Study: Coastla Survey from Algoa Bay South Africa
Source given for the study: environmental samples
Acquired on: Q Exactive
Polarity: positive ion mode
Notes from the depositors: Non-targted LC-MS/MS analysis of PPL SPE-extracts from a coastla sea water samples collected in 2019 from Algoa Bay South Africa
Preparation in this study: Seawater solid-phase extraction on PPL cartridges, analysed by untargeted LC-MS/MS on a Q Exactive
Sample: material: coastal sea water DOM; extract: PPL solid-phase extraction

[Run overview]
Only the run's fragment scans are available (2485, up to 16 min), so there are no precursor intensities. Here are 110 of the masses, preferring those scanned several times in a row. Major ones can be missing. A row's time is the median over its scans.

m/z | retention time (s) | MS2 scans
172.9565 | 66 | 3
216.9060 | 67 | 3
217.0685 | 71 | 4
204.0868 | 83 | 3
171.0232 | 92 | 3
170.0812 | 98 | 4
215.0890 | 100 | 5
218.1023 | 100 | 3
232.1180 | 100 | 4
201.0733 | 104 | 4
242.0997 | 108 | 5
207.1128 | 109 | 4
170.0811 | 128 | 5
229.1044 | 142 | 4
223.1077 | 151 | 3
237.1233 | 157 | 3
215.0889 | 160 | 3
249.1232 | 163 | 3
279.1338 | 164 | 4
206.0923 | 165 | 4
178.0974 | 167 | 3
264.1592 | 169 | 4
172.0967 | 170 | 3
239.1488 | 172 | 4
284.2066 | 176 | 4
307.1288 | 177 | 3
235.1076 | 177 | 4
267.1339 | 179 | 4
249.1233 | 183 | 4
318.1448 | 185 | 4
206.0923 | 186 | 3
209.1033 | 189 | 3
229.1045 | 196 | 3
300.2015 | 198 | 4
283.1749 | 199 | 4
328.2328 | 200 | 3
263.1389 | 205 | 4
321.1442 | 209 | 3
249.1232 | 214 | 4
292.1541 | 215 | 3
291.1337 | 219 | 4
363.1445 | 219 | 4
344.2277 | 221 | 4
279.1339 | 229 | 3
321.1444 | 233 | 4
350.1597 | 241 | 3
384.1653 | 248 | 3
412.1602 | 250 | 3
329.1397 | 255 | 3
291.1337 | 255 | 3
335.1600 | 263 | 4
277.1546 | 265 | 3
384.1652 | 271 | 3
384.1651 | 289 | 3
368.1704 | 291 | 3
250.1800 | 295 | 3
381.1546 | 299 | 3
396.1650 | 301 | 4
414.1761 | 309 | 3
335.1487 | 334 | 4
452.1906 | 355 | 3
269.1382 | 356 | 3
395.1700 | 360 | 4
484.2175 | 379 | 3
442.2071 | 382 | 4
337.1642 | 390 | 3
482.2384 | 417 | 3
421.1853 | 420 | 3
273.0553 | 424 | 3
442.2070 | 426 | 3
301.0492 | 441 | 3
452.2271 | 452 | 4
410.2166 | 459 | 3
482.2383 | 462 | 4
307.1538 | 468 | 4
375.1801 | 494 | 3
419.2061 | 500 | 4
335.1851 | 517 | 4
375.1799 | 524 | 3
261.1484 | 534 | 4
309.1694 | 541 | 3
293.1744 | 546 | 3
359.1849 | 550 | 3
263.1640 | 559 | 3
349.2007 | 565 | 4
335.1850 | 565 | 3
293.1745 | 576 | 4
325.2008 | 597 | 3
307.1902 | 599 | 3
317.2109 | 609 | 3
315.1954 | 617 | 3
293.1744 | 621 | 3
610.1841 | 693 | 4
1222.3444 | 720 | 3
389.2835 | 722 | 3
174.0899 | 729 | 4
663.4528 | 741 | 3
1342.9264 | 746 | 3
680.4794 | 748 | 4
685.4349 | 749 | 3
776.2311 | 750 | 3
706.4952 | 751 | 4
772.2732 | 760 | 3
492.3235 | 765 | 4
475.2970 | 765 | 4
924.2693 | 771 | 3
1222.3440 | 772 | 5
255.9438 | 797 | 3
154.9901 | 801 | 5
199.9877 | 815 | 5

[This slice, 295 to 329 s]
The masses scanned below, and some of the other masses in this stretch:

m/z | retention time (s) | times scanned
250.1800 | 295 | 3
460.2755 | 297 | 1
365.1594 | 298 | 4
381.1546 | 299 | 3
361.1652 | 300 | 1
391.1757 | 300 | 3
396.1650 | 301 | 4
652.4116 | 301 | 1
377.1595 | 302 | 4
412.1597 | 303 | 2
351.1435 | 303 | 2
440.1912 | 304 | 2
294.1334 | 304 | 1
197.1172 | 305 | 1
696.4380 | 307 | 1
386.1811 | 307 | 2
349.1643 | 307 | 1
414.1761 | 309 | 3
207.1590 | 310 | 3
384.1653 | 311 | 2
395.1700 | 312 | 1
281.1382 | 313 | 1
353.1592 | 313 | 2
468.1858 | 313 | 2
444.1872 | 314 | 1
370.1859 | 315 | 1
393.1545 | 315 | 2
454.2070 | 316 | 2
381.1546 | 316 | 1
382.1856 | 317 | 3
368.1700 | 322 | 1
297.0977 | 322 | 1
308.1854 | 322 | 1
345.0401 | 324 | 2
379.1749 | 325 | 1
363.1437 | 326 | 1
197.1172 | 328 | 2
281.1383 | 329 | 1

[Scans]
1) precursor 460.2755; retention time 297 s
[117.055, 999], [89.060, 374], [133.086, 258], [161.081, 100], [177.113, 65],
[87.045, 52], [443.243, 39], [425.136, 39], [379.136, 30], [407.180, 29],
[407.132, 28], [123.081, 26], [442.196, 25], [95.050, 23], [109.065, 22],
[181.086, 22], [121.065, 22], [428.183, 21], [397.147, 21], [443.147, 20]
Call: Likely COC(=O)COCCOCCOCCOCCOCCOCCOCCOCCO (C19H38O11, [M+NH4]+).
Assigned peaks:
- 87.045: C4H7O2+
- 89.060: C4H9O2+
- 117.055: C5H9O3+
- 161.081: C7H13O4+
- 177.113: C8H17O4+
Ranked candidates for C19H38O11 [M+NH4]+:
- COC(=O)COCCOCCOCCOCCOCCOCCOCCOCCO: 0.72
- O=C(O)CCOCCOCCOCCOCCOCCOCCOCCOCCO: 0.05
- not listed: 0.23

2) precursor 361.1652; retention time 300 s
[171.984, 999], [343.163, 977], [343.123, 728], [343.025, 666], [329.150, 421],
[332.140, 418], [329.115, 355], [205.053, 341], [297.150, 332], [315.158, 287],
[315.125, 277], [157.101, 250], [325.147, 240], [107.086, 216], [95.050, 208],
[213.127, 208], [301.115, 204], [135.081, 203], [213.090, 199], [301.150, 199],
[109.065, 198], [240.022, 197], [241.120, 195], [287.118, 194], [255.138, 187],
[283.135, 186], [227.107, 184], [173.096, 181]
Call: Losses from the precursor: C2H6O to 315.125, CH2O2 + H2O to 297.150. Fragments with one fitting formula: 109.065 C7H9O+, 107.086 C8H11+, 95.050 C6H7O+.

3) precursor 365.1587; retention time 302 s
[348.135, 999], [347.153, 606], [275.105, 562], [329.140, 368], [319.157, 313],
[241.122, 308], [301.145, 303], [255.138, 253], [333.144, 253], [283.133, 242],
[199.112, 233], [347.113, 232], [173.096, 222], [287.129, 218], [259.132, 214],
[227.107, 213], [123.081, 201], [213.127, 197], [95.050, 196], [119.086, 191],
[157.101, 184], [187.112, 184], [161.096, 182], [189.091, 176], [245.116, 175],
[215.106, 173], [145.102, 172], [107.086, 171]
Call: Fragments with one fitting formula: 157.101 C12H13+, 119.086 C9H11+, 107.086 C8H11+, 95.050 C6H7O+.

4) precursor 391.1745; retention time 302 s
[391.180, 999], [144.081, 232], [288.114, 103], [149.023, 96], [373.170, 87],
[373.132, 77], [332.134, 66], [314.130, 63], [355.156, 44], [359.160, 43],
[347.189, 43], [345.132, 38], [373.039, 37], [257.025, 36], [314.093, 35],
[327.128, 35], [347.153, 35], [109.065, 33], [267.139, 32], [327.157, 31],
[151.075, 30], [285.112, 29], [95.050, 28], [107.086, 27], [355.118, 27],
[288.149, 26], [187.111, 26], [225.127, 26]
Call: Probably not a sample metabolite as such: calcium adduct ion, CaC18H32O5Na+.

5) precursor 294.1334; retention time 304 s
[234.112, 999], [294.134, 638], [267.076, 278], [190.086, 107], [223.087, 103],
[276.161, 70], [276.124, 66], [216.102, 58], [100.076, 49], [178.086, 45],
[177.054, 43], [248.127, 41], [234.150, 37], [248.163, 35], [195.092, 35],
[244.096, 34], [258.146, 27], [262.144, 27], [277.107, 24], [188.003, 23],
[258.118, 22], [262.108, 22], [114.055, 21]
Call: Likely formula C15H19NO5 ([M+H]+, ion C15H20NO5+).
Assigned peaks:
- 100.076: C5H10NO+
- 177.054: C10H9O3+
- 178.086: C10H12NO2+
- 190.086: C11H12NO2+
- 216.102: C13H14NO2+ (loss of C2H6O3)
- 234.112: C13H16NO3+ (loss of C2H4O2)
- 294.134: C15H20NO5+ precursor

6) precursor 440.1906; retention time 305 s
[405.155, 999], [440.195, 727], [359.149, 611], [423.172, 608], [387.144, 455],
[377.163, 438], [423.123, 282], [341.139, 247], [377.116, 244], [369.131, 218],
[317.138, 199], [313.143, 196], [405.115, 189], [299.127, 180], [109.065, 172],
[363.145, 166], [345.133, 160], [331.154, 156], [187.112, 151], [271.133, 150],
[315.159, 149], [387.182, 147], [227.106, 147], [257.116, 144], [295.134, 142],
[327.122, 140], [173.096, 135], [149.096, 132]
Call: Losses from the precursor: H2O + NH3 to 405.155. Fragments with one fitting formula: 109.065 C7H9O+.

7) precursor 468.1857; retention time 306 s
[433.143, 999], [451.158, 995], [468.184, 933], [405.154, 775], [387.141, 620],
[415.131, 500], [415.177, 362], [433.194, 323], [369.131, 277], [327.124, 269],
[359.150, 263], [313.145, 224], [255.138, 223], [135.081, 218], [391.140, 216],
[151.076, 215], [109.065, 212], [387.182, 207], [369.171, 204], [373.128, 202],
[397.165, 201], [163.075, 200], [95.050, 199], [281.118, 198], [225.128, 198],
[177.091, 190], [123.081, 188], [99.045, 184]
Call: Fragments with one fitting formula: 151.076 C9H11O2+, 99.045 C5H7O2+, 95.050 C6H7O+.

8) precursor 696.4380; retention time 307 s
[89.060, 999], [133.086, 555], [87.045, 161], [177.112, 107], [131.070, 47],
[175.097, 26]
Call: Likely HO-PEG15-OH, OCCOCCOCCOCCOCCOCCOCCOCCOCCOCCOCCOCCOCCOCCOCCO (C30H62O16, [M+NH4]+). Class: Organooxygen compounds.
Assigned peaks:
- 87.045: C4H7O2+
- 89.060: C4H9O2+
- 131.070: C6H11O3+
- 177.112: C8H17O4+
Ranked candidates for C30H62O16 [M+NH4]+:
- HO-PEG15-OH, OCCOCCOCCOCCOCCOCCOCCOCCOCCOCCOCCOCCOCCOCCOCCO: 0.89
- not listed: 0.11

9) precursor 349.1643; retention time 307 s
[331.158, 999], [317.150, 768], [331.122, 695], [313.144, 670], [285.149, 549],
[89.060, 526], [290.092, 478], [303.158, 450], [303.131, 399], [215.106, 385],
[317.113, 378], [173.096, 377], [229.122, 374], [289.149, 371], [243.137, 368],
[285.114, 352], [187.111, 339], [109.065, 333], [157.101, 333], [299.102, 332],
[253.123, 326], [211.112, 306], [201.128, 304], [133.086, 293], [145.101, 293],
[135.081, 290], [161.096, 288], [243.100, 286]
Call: Ion formula C19H25O6+; adduct and structure open.
Assigned peaks:
- 89.060: C4H9O2+
- 109.065: C7H9O+
- 157.101: C12H13+
- 187.111: C13H15O+
- 201.128: C14H17O+
- 211.112: C15H15O+
- 229.122: C15H17O2+
- 243.137: C16H19O2+
- 253.123: C17H17O2+
- 285.149: C18H21O3+ (loss of CH2O2 + H2O)
- 313.144: C19H21O4+ (loss of 2 H2O)
Ranked candidates for C19H24O6 [M+H]+:
- Eurycomalactone, CC1=CC(=O)C(O)C2(C)C1CC(=O)C1(C)C3C(=O)OC(C3C)C(O)C12: 0.10
- Abyssomicin I, CC1CCC(=O)C2=C3OC4(C)C(C)CC3(OC2=O)C(C=CC1O)C4O: 0.05
- not listed: 0.85

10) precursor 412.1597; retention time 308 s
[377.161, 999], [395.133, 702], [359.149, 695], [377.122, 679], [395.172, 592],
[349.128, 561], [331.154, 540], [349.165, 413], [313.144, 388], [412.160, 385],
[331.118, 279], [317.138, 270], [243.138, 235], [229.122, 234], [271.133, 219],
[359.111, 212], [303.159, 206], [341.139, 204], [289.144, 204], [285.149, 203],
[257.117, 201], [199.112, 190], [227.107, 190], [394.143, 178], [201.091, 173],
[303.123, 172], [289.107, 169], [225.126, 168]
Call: Likely formula C19H22O9 ([M+NH4]+, ion C19H26NO9+).
Assigned peaks:
- 199.112: C14H15O+
- 201.091: C13H13O2+
- 227.107: C15H15O2+
- 229.122: C15H17O2+
- 243.138: C16H19O2+
- 257.117: C16H17O3+
- 271.133: C17H19O3+
- 285.149: C18H21O3+
- 289.107: C16H17O5+
- 289.144: C17H21O4+
- 303.123: C17H19O5+
- 303.159: C18H23O4+
- 317.138: C18H21O5+ (loss of CH5NO4)
- 331.118: C18H19O6+
- 349.128: C18H21O7+ (loss of CH5NO2)
- 395.133: C19H23O9+ (loss of NH3)
- 412.160: C19H26NO9+ precursor

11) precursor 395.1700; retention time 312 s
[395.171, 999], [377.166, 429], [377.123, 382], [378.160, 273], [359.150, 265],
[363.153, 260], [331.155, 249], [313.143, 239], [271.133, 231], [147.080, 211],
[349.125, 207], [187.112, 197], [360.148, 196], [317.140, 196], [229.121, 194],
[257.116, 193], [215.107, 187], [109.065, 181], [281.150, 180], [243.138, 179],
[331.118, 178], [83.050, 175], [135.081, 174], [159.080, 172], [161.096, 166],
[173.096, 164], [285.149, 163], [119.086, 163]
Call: Likely formula C20H26O8 ([M+H]+, ion C20H27O8+).
Assigned peaks:
- 83.050: C5H7O+
- 109.065: C7H9O+
- 119.086: C9H11+
- 147.080: C10H11O+
- 159.080: C11H11O+
- 187.112: C13H15O+
- 215.107: C14H15O2+
- 243.138: C16H19O2+
- 271.133: C17H19O3+
- 285.149: C18H21O3+
- 313.143: C19H21O4+
- 317.140: C18H21O5+ (loss of C2H6O3)
- 331.118: C18H19O6+
- 331.155: C19H23O5+ (loss of CH2O2 + H2O)
- 359.150: C20H23O6+ (loss of 2 H2O)
- 395.171: C20H27O8+ precursor
Ranked candidates for C20H26O8 [M+H]+:
- Glaucarubolone, CC1=CC(=O)C(O)C2(C)C1CC1OC(=O)C(O)C3C(C)C(O)C4(O)OCC13C42: 0.29
- CC=C(C)C(=O)OC1C(C)=C2C(C1O)C(C)(O)CC(O)C13OC1(C)C(=O)OC23: 0.04
- not listed: 0.67

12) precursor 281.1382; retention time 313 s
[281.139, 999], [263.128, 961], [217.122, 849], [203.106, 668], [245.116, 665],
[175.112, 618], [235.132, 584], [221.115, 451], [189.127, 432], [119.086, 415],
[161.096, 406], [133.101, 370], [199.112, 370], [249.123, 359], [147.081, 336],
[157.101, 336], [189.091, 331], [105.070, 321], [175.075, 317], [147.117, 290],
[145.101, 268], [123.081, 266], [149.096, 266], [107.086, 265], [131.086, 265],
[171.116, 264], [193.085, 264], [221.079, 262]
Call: Likely formula C15H20O5 ([M+H]+, ion C15H21O5+).
Assigned peaks:
- 105.070: C8H9+
- 107.086: C8H11+
- 119.086: C9H11+
- 131.086: C10H11+
- 147.081: C10H11O+
- 147.117: C11H15+
- 149.096: C10H13O+
- 157.101: C12H13+
- 171.116: C13H15+
- 175.075: C11H11O2+
- 175.112: C12H15O+
- 189.091: C12H13O2+ (loss of C3H8O3)
- 189.127: C13H17O+ (loss of C2H4O4)
- 193.085: C11H13O3+ (loss of C4H8O2)
- 199.112: C14H15O+
- 203.106: C13H15O2+ (loss of C2H6O3)
- 217.122: C14H17O2+ (loss of CH2O2 + H2O)
- 235.132: C14H19O3+ (loss of CH2O2)
- 263.128: C15H19O4+ (loss of H2O)
- 281.139: C15H21O5+ precursor

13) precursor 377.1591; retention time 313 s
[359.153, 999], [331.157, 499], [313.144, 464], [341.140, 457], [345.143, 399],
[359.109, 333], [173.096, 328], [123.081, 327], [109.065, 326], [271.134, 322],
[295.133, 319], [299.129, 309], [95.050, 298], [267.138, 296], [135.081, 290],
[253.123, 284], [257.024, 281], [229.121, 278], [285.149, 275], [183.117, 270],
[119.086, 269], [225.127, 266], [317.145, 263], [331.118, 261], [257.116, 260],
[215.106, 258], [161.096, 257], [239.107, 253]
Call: Losses from the precursor: 2 H2O to 341.140, C2H6O to 331.118, CH2O2 + H2O to 313.144, C6H10O5 to 215.106. Fragments with one fitting formula: 119.086 C9H11+, 109.065 C7H9O+.

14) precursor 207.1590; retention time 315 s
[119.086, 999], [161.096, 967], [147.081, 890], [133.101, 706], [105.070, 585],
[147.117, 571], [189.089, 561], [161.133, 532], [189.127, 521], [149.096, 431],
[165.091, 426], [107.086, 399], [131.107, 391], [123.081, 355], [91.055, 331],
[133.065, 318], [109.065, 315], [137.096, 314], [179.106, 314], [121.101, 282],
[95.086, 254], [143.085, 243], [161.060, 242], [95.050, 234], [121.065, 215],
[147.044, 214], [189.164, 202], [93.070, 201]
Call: Likely formula C10H22O4 ([M+H]+, ion C10H23O4+).

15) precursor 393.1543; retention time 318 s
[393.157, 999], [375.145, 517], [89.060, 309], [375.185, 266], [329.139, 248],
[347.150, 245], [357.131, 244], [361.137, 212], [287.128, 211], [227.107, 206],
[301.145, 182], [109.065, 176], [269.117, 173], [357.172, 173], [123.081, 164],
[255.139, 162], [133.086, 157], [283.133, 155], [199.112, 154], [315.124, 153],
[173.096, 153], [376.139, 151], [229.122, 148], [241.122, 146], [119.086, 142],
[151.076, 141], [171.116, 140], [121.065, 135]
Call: Likely formula C20H24O8 ([M+H]+, ion C20H25O8+).
Assigned peaks:
- 89.060: C4H9O2+
- 109.065: C7H9O+
- 119.086: C9H11+
- 121.065: C8H9O+
- 151.076: C9H11O2+
- 171.116: C13H15+
- 199.112: C14H15O+
- 227.107: C15H15O2+
- 229.122: C15H17O2+
- 241.122: C16H17O2+
- 255.139: C17H19O2+
- 269.117: C17H17O3+
- 283.133: C18H19O3+
- 287.128: C17H19O4+
- 301.145: C18H21O4+ (loss of C2H4O4)
- 315.124: C18H19O5+ (loss of C2H6O3)
- 329.139: C19H21O5+ (loss of CH2O2 + H2O)
- 347.150: C19H23O6+ (loss of CH2O2)
- 375.145: C20H23O7+ (loss of H2O)
- 393.157: C20H25O8+ precursor

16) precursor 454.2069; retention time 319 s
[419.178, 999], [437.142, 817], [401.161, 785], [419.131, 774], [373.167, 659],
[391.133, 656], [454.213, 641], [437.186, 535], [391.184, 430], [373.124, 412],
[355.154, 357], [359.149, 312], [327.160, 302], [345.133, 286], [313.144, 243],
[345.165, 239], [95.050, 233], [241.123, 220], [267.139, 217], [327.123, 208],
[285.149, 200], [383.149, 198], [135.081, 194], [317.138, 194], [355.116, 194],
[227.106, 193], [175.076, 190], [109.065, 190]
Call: Fragments with one fitting formula: 109.065 C7H9O+.

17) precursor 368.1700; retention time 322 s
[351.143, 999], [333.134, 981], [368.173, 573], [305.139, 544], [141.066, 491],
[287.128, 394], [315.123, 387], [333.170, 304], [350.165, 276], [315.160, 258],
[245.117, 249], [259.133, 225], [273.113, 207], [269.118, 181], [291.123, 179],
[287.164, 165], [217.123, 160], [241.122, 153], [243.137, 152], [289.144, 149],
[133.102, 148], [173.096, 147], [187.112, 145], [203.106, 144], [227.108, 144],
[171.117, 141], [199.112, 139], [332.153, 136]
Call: Losses from the precursor: NH3 to 351.143, H2O + NH3 to 333.134. Formula candidates: C18H26NO7+ 0.85. Top candidate: [M+NH4]+ of C18H22O7. Assuming C18H26NO7+: assigned ions: 351.143 C18H23O7+, 333.134 C18H21O6+, 315.123 C18H19O5+, 305.139 C17H21O5+, 291.123 C16H19O5+, 289.144 C17H21O4+, 287.128 C17H19O4+, 273.113 C16H17O4+, 269.118 C17H17O3+, 259.133 C16H19O3+, 245.117 C15H17O3+, 243.137 C16H19O2+, 241.122 C16H17O2+, 227.108 C15H15O2+, 217.123 C14H17O2+, 203.106 C13H15O2+, 199.112 C14H15O+, 187.112 C13H15O+, 171.117 C13H15+. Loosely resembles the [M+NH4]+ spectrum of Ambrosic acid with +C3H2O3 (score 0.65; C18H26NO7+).

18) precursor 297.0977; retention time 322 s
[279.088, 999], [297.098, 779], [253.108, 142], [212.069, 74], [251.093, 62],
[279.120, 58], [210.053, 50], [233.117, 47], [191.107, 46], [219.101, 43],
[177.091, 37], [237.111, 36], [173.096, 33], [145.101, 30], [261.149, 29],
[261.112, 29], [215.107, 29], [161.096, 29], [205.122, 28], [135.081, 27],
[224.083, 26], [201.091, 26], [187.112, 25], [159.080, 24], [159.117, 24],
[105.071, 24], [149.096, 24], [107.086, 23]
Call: Tentatively 4-Carboxynevirapine, O=C1Nc2c(C(=O)O)ccnc2N(C2CC2)c2ncccc21 (C15H12N4O3, [M+H]+).
Assigned peaks:
- 251.093: C14H11N4O+ (loss of CH2O2)
- 253.108: C14H13N4O+ (loss of CO2)
- 279.088: C15H11N4O2+ (loss of H2O)
- 297.098: C15H13N4O3+ precursor
Ranked candidates for C15H12N4O3 [M+H]+:
- 4-Carboxynevirapine, O=C1Nc2c(C(=O)O)ccnc2N(C2CC2)c2ncccc21: 0.57
- not listed: 0.43

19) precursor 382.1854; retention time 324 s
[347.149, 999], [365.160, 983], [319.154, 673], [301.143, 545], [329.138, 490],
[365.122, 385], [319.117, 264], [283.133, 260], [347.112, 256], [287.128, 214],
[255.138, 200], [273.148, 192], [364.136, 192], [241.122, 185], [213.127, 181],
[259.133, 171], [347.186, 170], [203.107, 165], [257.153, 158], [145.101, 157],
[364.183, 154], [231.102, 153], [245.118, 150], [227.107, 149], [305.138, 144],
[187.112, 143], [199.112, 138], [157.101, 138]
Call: Losses from the precursor: NH3 to 365.160, H2O + NH3 to 347.149. Formula candidates: C19H28NO7+ 0.89. Top candidate: [M+NH4]+ of C19H24O7. Assuming C19H28NO7+: assigned ions: 365.160 C19H25O7+, 347.149 C19H23O6+, 329.138 C19H21O5+, 319.154 C18H23O5+, 319.117 C17H19O6+, 305.138 C17H21O5+, 301.143 C18H21O4+, 287.128 C17H19O4+, 283.133 C18H19O3+, 273.148 C17H21O3+, 259.133 C16H19O3+, 257.153 C17H21O2+, 255.138 C17H19O2+, 245.118 C15H17O3+, 241.122 C16H17O2+, 231.102 C14H15O3+, 213.127 C15H17O+, 203.107 C13H15O2+, 199.112 C14H15O+, 187.112 C13H15O+, 157.101 C12H13+.

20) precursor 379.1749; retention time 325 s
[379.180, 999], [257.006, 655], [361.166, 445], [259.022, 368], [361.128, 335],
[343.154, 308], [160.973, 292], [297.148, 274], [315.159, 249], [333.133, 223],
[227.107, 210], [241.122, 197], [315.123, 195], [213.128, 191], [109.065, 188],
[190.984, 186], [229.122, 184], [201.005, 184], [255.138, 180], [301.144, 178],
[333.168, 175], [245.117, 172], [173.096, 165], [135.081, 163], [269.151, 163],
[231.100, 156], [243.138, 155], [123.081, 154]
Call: Likely formula C20H26O7 ([M+H]+, ion C20H27O7+).
Assigned peaks:
- 109.065: C7H9O+
- 213.128: C15H17O+
- 227.107: C15H15O2+
- 229.122: C15H17O2+
- 241.122: C16H17O2+
- 243.138: C16H19O2+
- 245.117: C15H17O3+
- 255.138: C17H19O2+
- 297.148: C19H21O3+
- 301.144: C18H21O4+ (loss of C2H6O3)
- 315.123: C18H19O5+
- 315.159: C19H23O4+ (loss of CH2O2 + H2O)
- 333.133: C18H21O6+ (loss of C2H6O)
- 343.154: C20H23O5+ (loss of 2 H2O)
Ranked candidates for C20H26O7 [M+H]+:
- Chaparrinone, CC1=CC(=O)C(O)C2(C)C1CC1OC(=O)CC3C(C)C(O)C4(O)OCC13C42: 0.13
- COC1C(=O)C=C(C)C2CC(O)C34COC5(C)C(OC(=O)C53)C(O)C4C21C: 0.04
- not listed: 0.83

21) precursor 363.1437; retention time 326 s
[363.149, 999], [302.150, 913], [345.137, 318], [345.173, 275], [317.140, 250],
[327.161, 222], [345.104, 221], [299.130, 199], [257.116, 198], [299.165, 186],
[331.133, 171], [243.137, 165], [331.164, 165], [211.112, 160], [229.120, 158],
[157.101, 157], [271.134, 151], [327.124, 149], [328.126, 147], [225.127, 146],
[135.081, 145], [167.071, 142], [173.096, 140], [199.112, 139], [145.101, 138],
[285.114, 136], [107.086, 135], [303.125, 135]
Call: Losses from the precursor: 2 H2O to 327.124. Fragments with one fitting formula: 167.071 C9H11O3+, 157.101 C12H13+, 107.086 C8H11+.

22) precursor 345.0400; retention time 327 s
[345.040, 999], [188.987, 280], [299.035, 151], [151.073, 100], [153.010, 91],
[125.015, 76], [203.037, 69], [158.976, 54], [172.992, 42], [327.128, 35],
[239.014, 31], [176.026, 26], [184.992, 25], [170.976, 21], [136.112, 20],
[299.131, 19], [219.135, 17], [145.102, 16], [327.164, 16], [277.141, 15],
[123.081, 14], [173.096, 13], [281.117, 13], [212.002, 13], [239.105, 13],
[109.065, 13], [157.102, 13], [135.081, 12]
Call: Tentatively O=C(O)C(O)COC(Cn1ccnc1)c1ccc(Cl)cc1Cl or a related isomer (C14H14Cl2N2O4, [M+H]+).
Assigned peaks:
- 109.065: C7H9O+
- 125.015: C7H6Cl+
- 136.112: C9H14N+
- 153.010: C8H6ClO+
- 157.102: C12H13+
- 158.976: C7H5Cl2+
- 170.976: C8H5Cl2+
- 172.992: C8H7Cl2+
- 176.026: C10H7ClN+
- 184.992: C9H7Cl2+
- 188.987: C8H7Cl2O+
- 203.037: C11H8ClN2+
- 212.002: C10H8Cl2N+
- 239.014: C11H9Cl2N2+
- 299.035: C13H13Cl2N2O2+ (loss of CH2O2)
- 345.040: C14H15Cl2N2O4+ precursor

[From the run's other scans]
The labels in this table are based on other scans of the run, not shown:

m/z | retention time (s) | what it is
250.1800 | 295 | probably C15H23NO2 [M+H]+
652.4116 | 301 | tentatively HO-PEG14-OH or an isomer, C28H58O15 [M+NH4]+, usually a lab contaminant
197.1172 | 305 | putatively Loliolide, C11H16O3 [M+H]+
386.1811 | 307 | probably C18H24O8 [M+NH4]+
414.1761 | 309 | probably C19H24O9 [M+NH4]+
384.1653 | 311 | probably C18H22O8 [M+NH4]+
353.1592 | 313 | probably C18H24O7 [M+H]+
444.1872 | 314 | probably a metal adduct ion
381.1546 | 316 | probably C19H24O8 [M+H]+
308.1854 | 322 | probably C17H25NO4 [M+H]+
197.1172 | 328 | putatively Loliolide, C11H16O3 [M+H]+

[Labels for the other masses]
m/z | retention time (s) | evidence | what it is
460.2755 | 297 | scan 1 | likely COC(=O)COCCOCCOCCOCCOCCOCCOCCOCCO, C19H38O11 [M+NH4]+, usually a lab contaminant
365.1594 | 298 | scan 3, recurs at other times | unlabelled (perhaps background, or a peak's tail)
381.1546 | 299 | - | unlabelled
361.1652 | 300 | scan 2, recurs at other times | unlabelled (perhaps background, or a peak's tail)
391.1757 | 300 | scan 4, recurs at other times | probably a calcium adduct ion (perhaps background, or a peak's tail)
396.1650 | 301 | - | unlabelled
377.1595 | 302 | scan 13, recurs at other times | unlabelled (perhaps background, or a peak's tail)
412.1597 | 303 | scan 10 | probably C19H22O9 [M+NH4]+
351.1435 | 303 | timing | probably [M+H-H2O]+ of the molecule that gives 386.1811 (C18H24O8)
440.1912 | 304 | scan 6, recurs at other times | unlabelled (perhaps background, or a peak's tail)
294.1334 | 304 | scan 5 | probably C15H19NO5 [M+H]+
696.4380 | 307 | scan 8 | likely HO-PEG15-OH, C30H62O16 [M+NH4]+, usually a lab contaminant
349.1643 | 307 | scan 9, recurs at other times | C19H25O6+ (perhaps background, or a peak's tail)
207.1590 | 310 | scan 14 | probably C10H22O4 [M+H]+
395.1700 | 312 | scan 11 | probably C20H26O8 [M+H]+
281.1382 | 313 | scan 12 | probably C15H20O5 [M+H]+
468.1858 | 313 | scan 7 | unlabelled
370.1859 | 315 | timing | probably [M+NH4]+ of the molecule that gives 353.1592 (C18H24O7)
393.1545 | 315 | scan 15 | probably C20H24O8 [M+H]+
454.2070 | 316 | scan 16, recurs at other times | unlabelled (perhaps background, or a peak's tail)
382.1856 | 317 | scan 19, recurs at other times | unlabelled (perhaps background, or a peak's tail)
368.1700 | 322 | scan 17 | unlabelled
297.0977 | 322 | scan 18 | tentatively 4-Carboxynevirapine, C15H12N4O3 [M+H]+
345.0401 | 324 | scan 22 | tentatively O=C(O)C(O)COC(Cn1ccnc1)c1ccc(Cl)cc1Cl or an isomer, C14H14Cl2N2O4 [M+H]+
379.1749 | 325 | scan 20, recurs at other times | probably C20H26O7 [M+H]+ (perhaps background, or a peak's tail)
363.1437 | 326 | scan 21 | unlabelled
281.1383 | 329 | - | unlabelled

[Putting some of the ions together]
- At 307 s, 2 masses probably come from one molecule, C18H24O8: 386.1811 [M+NH4]+ and 351.1435 [M+H-H2O]+.
- At 313 s, 2 masses probably come from one molecule, C18H24O7: 353.1592 [M+H]+ and 370.1859 [M+NH4]+.